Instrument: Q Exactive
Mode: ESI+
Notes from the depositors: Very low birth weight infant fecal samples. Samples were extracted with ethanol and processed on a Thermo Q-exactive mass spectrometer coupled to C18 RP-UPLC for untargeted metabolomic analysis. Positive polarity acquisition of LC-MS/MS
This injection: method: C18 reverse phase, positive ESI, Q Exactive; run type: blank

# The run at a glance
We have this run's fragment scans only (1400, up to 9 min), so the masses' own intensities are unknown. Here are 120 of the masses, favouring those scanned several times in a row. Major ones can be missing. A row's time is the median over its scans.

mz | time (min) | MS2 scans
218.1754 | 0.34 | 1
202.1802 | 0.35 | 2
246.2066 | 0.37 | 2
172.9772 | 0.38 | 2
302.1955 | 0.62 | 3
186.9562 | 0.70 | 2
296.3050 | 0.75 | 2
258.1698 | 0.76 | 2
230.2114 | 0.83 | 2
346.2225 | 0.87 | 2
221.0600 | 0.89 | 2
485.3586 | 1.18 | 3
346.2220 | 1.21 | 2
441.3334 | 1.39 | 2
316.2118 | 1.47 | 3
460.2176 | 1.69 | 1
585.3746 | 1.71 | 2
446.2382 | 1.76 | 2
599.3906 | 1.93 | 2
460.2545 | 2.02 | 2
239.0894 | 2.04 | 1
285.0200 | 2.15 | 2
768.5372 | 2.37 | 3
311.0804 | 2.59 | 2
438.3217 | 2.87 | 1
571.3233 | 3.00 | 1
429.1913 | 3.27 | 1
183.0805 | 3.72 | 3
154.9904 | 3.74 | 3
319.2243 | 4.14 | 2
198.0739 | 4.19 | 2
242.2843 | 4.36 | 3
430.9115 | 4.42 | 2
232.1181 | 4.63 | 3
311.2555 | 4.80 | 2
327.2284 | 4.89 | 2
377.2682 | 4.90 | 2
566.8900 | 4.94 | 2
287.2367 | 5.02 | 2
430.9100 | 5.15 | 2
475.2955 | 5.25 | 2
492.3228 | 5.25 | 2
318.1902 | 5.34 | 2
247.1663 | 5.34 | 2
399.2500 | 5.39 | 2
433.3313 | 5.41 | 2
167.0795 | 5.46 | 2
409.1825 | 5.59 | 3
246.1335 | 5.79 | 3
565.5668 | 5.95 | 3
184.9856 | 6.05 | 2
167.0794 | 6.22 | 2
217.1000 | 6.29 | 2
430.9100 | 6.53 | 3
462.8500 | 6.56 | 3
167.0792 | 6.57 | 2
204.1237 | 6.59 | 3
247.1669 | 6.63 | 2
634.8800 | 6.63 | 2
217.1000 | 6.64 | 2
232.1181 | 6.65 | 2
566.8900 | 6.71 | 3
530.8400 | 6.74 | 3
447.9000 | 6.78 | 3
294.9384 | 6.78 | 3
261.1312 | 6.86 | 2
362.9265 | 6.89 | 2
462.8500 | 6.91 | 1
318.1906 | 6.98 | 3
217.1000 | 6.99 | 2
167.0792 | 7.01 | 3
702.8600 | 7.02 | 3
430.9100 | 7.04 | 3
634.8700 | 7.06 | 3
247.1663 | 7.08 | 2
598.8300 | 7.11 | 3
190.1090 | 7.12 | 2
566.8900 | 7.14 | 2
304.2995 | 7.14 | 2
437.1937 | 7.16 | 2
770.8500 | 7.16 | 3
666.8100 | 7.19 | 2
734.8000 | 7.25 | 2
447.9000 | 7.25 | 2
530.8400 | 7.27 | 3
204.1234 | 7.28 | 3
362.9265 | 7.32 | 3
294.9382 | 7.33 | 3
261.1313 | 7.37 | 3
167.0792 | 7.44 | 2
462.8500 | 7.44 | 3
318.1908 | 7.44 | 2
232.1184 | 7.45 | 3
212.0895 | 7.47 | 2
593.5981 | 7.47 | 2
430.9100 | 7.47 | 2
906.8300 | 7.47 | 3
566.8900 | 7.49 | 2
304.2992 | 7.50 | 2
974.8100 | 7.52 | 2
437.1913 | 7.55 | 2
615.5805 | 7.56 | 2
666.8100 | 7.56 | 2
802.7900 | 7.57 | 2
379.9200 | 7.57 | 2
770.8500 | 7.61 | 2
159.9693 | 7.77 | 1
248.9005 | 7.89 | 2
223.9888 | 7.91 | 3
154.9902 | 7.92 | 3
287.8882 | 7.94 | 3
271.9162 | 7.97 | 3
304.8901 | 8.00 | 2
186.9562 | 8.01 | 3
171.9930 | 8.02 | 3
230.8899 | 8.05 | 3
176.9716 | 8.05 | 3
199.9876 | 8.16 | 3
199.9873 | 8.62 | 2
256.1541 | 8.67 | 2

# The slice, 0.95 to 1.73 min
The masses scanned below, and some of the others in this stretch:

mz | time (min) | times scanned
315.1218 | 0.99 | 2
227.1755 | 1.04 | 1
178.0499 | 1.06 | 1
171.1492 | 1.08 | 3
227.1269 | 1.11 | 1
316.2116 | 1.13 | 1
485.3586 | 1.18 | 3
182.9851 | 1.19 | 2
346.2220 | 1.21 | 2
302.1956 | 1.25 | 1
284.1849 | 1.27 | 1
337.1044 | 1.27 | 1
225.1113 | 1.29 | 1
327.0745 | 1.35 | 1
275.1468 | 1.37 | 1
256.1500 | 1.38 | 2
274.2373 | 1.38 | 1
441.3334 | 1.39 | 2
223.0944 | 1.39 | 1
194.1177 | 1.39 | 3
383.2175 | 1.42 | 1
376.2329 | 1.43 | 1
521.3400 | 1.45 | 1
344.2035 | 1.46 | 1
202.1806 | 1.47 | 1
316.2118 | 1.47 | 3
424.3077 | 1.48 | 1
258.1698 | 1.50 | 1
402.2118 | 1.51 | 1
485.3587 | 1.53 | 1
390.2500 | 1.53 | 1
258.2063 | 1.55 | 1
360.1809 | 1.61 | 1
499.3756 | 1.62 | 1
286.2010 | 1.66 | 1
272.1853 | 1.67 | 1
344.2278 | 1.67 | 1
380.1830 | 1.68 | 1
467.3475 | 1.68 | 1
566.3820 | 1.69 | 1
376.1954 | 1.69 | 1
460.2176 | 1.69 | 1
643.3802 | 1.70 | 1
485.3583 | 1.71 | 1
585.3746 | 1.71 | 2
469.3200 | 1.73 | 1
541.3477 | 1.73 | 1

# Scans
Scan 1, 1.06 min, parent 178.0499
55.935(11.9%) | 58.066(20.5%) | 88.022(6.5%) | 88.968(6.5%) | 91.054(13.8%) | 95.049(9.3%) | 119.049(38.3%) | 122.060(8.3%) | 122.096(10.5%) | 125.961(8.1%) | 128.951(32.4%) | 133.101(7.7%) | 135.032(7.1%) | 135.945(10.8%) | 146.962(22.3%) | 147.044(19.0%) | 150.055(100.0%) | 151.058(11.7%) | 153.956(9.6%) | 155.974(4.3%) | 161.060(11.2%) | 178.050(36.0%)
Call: Tentative composition C9H8NO3+. Confidence 0.62.
Assigned peaks:
178.050 C9H8NO3+ precursor
150.055 C8H8NO2+ loss of CO
122.060 C7H8NO+ loss of C2O2
119.049 C8H7O+ loss of CHNO2
95.049 C6H7O+ loss of C3HNO2
91.054 C7H7+ loss of C2HNO3

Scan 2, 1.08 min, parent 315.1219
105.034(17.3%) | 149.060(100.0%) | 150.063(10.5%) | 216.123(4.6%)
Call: Likely Diethylene glycol dibenzoate, O=C(OCCOCCOC(=O)c1ccccc1)c1ccccc1 (C18H18O5, [M+H]+). Confidence 0.84.
Ranked candidates for C18H18O5 [M+H]+:
Diethylene glycol dibenzoate, O=C(OCCOCCOC(=O)c1ccccc1)c1ccccc1: 0.84
not listed: 0.16
Assigned peaks:
149.060 C9H9O2+
105.034 C7H5O+ benzoyl

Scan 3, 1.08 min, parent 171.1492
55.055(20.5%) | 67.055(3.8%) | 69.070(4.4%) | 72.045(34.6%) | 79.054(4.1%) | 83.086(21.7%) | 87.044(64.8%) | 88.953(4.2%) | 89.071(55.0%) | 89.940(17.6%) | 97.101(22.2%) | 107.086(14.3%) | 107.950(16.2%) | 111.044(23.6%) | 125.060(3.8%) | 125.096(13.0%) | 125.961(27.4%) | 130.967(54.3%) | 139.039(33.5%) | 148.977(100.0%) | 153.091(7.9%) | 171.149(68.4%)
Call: Likely formula C9H18N2O ([M+H]+, ion C9H19N2O+). Some main peaks are unassigned, so the spectrum may be mixed.

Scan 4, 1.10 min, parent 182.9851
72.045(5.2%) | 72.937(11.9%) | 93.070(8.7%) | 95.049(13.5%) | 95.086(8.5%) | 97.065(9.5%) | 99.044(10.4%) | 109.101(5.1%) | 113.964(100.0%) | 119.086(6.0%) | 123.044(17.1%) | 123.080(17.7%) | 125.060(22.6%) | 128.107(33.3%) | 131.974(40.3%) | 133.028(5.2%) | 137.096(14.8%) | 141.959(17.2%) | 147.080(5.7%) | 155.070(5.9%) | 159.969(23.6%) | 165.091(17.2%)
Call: Reads as iron adduct ion (FeC5H7N2O2+). A better scan would help confirm this. Confidence 0.92.

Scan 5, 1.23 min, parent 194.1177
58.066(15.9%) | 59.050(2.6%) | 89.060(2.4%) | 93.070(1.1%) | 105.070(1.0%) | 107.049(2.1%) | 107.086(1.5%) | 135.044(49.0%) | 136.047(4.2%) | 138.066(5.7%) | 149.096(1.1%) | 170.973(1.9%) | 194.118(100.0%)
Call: [M]+ of C11H16NO2; a weak lead is (4-carboxyphenyl)methyl-trimethylazanium, C[N+](C)(C)Cc1ccc(C(=O)O)cc1 or something close to it. Confidence 0.52.
Ranked candidates for C11H16NO2 [M]+:
(4-carboxyphenyl)methyl-trimethylazanium, C[N+](C)(C)Cc1ccc(C(=O)O)cc1: 0.39
(3-carboxyphenyl)methyl-trimethylazanium, C[N+](C)(C)Cc1cccc(C(=O)O)c1: 0.06
not listed: 0.55
Assigned peaks:
194.118 C11H16NO2+ precursor
135.044 C8H7O2+ loss of C3H9N
107.049 C7H7O+ loss of C4H9NO
59.050 C3H7O+
58.066 C3H8N+

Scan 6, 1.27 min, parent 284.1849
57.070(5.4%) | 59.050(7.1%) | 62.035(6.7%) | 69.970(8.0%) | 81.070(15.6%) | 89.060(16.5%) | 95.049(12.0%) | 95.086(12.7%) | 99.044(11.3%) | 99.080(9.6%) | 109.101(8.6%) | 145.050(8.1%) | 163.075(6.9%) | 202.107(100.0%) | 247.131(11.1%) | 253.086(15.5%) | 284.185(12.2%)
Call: Tentative composition C15H26NO4+. This ion alone may not settle the call. Confidence 0.87.
Assigned peaks:
284.185 C15H26NO4+ precursor
202.107 C9H16NO4+ loss of C6H10
145.050 C6H9O4+
109.101 C8H13+
99.080 C6H11O+
99.044 C5H7O2+
95.086 C7H11+
95.049 C6H7O+
81.070 C6H9+
59.050 C3H7O+
57.070 C4H9+

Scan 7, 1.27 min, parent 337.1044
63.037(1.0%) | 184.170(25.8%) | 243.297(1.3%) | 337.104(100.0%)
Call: Tentative composition C18H18NaO5+. A better scan would help confirm this.

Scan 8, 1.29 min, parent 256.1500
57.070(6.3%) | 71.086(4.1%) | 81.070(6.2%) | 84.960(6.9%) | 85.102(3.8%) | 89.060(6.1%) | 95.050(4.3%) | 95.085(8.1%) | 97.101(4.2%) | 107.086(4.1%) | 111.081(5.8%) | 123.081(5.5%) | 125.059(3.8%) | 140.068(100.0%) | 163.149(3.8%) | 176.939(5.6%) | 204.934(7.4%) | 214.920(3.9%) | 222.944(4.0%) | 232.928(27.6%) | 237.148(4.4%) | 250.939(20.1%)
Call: Tentative composition C11H23NNaO4+. This ion alone may not settle the call. Confidence 0.62.
Assigned peaks:
140.068 C5H11NNaO2+
123.081 C8H11O+
111.081 C7H11O+
107.086 C8H11+
97.101 C7H13+
95.085 C7H11+
95.050 C6H7O+
89.060 C4H9O2+
81.070 C6H9+
71.086 C5H11+
57.070 C4H9+

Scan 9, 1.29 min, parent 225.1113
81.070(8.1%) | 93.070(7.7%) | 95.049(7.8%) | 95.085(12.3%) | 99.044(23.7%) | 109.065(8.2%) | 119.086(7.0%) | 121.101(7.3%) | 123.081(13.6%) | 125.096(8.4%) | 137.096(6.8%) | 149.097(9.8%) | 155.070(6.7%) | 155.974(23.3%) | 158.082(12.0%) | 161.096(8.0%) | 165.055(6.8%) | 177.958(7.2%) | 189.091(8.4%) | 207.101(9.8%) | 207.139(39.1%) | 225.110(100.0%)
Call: Losses from the precursor: H2O to 207.101, 2 H2O to 189.091, CH2O2 + H2O to 161.096, C5H8O4 to 93.070. Low-mass fragments fit 158.082 C7H12NO3+, 149.097 C10H13O+, 121.101 C9H13+, 119.086 C9H11+, 95.085 C7H11+, 93.070 C7H9+, 81.070 C6H9+.

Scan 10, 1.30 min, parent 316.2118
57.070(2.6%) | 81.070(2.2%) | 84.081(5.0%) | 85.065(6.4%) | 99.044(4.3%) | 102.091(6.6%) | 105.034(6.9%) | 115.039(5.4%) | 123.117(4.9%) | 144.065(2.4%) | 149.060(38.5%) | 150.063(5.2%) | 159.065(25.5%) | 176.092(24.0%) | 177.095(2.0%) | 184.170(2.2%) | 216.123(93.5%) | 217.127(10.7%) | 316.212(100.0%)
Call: [M+H]+ of C16H29NO5; a weak lead is COC(=O)CCC(=O)OCCN1C(C)(C)CC(O)CC1(C)C or something close to it. Confidence 0.52.
Ranked candidates for C16H29NO5 [M+H]+:
COC(=O)CCC(=O)OCCN1C(C)(C)CC(O)CC1(C)C: 0.41
C=C(CC(=O)OC)OOCCN1C(C)(C)CC(O)CC1(C)C: 0.07
COC(=O)CCC(=O)OCCN1C(C)(C)CCC(O)C1(C)C: 0.05
not listed: 0.47
Assigned peaks:
316.212 C16H30NO5+ precursor
216.123 C10H18NO4+
176.092 C7H14NO4+
159.065 C7H11O4+
149.060 C9H9O2+
123.117 C9H15+
115.039 C5H7O3+
105.034 C7H5O+
102.091 C5H12NO+
99.044 C5H7O2+
85.065 C5H9O+
84.081 C5H10N+

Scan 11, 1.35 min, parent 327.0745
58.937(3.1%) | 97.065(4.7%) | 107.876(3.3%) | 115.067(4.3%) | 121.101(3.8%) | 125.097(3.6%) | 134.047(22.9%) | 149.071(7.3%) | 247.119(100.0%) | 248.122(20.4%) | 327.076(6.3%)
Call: Tentative composition C12H15N4O5S+. Confidence 0.68.
Assigned peaks:
327.076 C12H15N4O5S+ precursor
247.119 C12H15N4O2+ loss of SO3
149.071 C8H9N2O+
134.047 C7H6N2O+•
97.065 C6H9O+

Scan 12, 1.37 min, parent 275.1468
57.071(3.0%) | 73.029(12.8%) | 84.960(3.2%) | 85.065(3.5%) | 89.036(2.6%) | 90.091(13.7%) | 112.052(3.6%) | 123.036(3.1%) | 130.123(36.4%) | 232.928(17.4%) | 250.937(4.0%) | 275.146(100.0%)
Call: Tentative composition C11H24NaO6+. This ion alone may not settle the call.

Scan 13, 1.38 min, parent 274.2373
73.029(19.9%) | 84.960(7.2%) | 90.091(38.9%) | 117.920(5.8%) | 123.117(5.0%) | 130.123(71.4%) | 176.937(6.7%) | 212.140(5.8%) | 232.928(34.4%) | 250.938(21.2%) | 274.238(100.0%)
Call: Tentative composition C15H32NO3+. Confidence 0.51.
Assigned peaks:
274.238 C15H32NO3+ precursor
130.123 C7H16NO+
123.117 C9H15+
90.091 C4H12NO+
73.029 C3H5O2+

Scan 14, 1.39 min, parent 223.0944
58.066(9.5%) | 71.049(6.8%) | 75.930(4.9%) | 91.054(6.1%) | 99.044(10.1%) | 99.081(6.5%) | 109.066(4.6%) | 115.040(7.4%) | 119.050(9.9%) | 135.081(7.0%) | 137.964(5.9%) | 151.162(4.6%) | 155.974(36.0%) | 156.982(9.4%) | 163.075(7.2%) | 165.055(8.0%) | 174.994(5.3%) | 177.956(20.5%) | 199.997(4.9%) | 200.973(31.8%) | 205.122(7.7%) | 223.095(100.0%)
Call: Tentative composition C10H16NaO4+. A better scan would help confirm this.

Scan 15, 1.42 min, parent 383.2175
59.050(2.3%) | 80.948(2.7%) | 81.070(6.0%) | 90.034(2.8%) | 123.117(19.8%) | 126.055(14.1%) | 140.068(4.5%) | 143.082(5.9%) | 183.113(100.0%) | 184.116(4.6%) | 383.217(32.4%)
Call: Tentative composition C19H31N2O6+. Confidence 0.65.
Ranked candidates for C19H30N2O6 [M+H]+:
CC1(C)CC(OC(=O)CCC(=O)O)CC(C)(C)N1CCN1C(=O)CCC1=O (in silico): 0.14
not listed: 0.86
Assigned peaks:
383.217 C19H31N2O6+ precursor
183.113 C9H15N2O2+
143.082 C6H11N2O2+
126.055 C6H8NO2+
123.117 C9H15+
81.070 C6H9+

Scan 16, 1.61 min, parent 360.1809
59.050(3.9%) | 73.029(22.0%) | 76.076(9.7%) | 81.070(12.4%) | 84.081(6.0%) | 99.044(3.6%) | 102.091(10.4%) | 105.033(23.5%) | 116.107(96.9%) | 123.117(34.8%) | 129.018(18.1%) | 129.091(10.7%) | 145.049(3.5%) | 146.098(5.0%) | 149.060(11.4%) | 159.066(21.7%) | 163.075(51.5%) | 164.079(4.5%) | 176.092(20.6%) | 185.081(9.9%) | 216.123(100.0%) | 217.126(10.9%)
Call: Ion formula C20H26NO5+; adduct and structure open. Confidence 0.99.
Assigned peaks:
216.123 C10H18NO4+
185.081 C9H13O4+
176.092 C7H14NO4+
163.075 C10H11O2+
159.066 C7H11O4+
149.060 C9H9O2+
129.091 C7H13O2+
129.018 C5H5O4+
123.117 C9H15+
105.033 C7H5O+
81.070 C6H9+
73.029 C3H5O2+

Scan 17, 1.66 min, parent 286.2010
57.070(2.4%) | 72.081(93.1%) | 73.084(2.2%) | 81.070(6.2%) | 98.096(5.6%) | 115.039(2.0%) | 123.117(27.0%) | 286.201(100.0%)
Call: Ion formula C15H28NO4+; adduct and structure open. Confidence 1.00. Class: Fatty Acyls.
Assigned peaks:
286.201 C15H28NO4+ precursor
123.117 C9H15+
98.096 C6H12N+
81.070 C6H9+
72.081 C4H10N+

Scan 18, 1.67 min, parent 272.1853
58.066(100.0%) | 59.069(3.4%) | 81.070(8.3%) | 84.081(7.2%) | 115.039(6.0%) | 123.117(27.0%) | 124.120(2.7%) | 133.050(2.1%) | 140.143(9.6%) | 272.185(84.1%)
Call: Likely formula C14H25NO4 ([M+H]+, ion C14H26NO4+). Confidence 0.98. Class: Fatty Acyls.
Ranked candidates for C14H25NO4 [M+H]+:
COC(=O)CCC(=O)OC1CC(C)(C)NC(C)(C)C1: 0.25
CC1(C)CC(OC(=O)CCCC(=O)O)CC(C)(C)N1: 0.23
CC(CC(=O)OC1CC(C)(C)NC(C)(C)C1)C(=O)O: 0.04
not listed: 0.48
Assigned peaks:
272.185 C14H26NO4+ precursor
140.143 C9H18N+
123.117 C9H15+
115.039 C5H7O3+
84.081 C5H10N+
81.070 C6H9+
58.066 C3H8N+

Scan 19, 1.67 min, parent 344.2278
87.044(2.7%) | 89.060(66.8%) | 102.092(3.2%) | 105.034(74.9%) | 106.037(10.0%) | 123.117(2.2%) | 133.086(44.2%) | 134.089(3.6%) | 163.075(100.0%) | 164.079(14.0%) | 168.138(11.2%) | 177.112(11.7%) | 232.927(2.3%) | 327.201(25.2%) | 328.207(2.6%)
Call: Likely heptaethylene glycol, OCCOCCOCCOCCOCCOCCOCCO (C14H30O8, [M+NH4]+). Confidence 0.89. Class: Organooxygen compounds.
Ranked candidates for C14H30O8 [M+NH4]+:
heptaethylene glycol, OCCOCCOCCOCCOCCOCCOCCO: 0.89
not listed: 0.11
Assigned peaks:
327.201 C14H31O8+ loss of NH3
177.112 C8H17O4+
168.138 C10H18NO+
163.075 C10H11O2+
133.086 C6H13O3+
105.034 C7H5O+
89.060 C4H9O2+

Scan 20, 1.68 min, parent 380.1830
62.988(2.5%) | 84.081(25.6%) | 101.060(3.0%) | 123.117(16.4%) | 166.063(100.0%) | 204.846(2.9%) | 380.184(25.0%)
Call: Tentative composition C21H27NNaO4+. Confidence 0.52.
Assigned peaks:
380.184 C21H27NNaO4+ precursor
166.063 C10H9NNa+
123.117 C9H15+
84.081 C5H10N+

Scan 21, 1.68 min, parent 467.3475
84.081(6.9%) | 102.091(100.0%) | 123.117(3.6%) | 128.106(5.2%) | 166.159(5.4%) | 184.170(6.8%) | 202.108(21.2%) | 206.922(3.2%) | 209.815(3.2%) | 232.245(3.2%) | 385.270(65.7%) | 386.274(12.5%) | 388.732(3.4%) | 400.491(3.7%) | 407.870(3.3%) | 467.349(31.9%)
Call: Ion formula C26H47N2O5+; adduct and structure open. This ion alone may not settle the call. Confidence 0.93.
Assigned peaks:
467.349 C26H47N2O5+ precursor
385.270 C20H37N2O5+ loss of C6H10
202.108 C9H16NO4+
184.170 C11H22NO+
166.159 C11H20N+
128.106 C7H14NO+
102.091 C5H12NO+
84.081 C5H10N+

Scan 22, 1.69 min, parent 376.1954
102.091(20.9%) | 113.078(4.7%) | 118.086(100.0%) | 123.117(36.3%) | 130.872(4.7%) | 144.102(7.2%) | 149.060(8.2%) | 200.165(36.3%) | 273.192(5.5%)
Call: Likely formula C17H29NO8 ([M+H]+, ion C17H30NO8+). Confidence 0.92.
Assigned peaks:
200.165 C11H22NO2+
149.060 C9H9O2+
144.102 C7H14NO2+
123.117 C9H15+
118.086 C5H12NO2+
102.091 C5H12NO+

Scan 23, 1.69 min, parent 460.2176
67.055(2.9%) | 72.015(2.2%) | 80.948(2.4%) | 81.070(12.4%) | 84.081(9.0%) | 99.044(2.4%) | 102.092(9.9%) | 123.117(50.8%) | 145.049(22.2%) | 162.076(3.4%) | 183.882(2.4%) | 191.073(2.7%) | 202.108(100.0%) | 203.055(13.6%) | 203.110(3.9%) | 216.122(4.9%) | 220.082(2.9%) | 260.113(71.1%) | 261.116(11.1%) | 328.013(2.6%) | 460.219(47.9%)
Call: Tentative composition C21H34NO10+. Confidence 0.58.
Ranked candidates for C21H33NO10 [M+H]+:
CC1(C)CC(OC(=O)CCC(=O)O)CC(C)(C)N1CCOC(=O)CCC(=O)OCC(=O)O (in silico): 0.11
not listed: 0.89
Assigned peaks:
460.219 C21H34NO10+ precursor
260.113 C11H18NO6+
216.122 C10H18NO4+
203.055 C8H11O6+
202.108 C9H16NO4+
145.049 C6H9O4+
123.117 C9H15+
102.092 C5H12NO+
84.081 C5H10N+
81.070 C6H9+

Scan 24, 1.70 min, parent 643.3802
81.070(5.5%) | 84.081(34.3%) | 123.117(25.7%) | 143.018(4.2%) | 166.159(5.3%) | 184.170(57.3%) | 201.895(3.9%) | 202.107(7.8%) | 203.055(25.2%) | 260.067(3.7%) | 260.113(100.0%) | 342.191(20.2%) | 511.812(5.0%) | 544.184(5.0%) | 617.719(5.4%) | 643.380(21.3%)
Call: Low-mass fragments fit 166.159 C11H20N+, 123.117 C9H15+, 84.081 C5H10N+, 81.070 C6H9+.

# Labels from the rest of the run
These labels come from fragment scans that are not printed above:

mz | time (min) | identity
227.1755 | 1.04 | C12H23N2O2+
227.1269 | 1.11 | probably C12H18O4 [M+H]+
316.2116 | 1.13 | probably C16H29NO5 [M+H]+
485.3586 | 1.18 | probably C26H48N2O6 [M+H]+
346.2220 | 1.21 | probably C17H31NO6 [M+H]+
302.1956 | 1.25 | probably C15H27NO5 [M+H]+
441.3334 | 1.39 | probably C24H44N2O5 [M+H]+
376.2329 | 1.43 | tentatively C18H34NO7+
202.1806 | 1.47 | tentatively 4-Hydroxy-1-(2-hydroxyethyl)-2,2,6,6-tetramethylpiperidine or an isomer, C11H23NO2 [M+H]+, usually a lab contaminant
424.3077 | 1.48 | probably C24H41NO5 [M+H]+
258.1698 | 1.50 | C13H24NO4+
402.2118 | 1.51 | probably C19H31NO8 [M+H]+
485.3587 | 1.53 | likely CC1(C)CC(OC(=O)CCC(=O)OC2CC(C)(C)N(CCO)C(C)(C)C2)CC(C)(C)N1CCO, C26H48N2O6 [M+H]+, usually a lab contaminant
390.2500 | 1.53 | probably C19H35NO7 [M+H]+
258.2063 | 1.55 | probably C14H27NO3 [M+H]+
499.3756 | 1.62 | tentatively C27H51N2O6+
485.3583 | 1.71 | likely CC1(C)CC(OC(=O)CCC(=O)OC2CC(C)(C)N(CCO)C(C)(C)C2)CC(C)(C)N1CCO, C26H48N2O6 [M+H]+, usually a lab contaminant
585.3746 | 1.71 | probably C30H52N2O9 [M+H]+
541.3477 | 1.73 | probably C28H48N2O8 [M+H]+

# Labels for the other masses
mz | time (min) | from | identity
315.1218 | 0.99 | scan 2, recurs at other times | likely Diethylene glycol dibenzoate, C18H18O5 [M+H]+, usually a lab contaminant (perhaps background, or a peak's tail)
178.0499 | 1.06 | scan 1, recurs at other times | tentatively C9H8NO3+ (perhaps background, or a peak's tail)
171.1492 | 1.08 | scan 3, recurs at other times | probably C9H18N2O [M+H]+ (the spectrum may be mixed) (perhaps background, or a peak's tail)
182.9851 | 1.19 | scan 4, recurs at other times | probably an iron adduct ion (perhaps background, or a peak's tail)
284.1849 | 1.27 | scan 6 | tentatively C15H26NO4+
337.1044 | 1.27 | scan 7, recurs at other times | tentatively C18H18NaO5+ (perhaps background, or a peak's tail)
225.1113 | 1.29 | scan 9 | not assigned
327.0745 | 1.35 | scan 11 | tentatively C12H15N4O5S+
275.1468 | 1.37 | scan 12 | tentatively C11H24NaO6+
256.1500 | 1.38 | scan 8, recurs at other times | tentatively C11H23NNaO4+ (perhaps background, or a peak's tail)
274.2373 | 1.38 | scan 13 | tentatively C15H32NO3+
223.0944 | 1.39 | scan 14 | tentatively C10H16NaO4+
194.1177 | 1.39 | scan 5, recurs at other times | tentatively (4-carboxyphenyl)methyl-trimethylazanium or an isomer, C11H16NO2 [M]+, usually a lab contaminant (perhaps background, or a peak's tail)
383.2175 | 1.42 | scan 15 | tentatively C19H31N2O6+
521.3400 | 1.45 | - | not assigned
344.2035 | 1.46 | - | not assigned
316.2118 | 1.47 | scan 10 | tentatively COC(=O)CCC(=O)OCCN1C(C)(C)CC(O)CC1(C)C or an isomer, C16H29NO5 [M+H]+, usually a lab contaminant
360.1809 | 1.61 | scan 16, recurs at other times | C20H26NO5+ (perhaps background, or a peak's tail)
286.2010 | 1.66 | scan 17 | C15H28NO4+
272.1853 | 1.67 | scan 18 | probably C14H25NO4 [M+H]+
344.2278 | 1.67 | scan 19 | likely heptaethylene glycol, C14H30O8 [M+NH4]+, usually a lab contaminant
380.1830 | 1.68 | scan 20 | tentatively C21H27NNaO4+
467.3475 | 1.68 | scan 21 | probably C26H47N2O5+
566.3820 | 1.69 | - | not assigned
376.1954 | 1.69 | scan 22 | probably C17H29NO8 [M+H]+
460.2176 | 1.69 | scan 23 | tentatively C21H34NO10+
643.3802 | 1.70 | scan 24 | not assigned
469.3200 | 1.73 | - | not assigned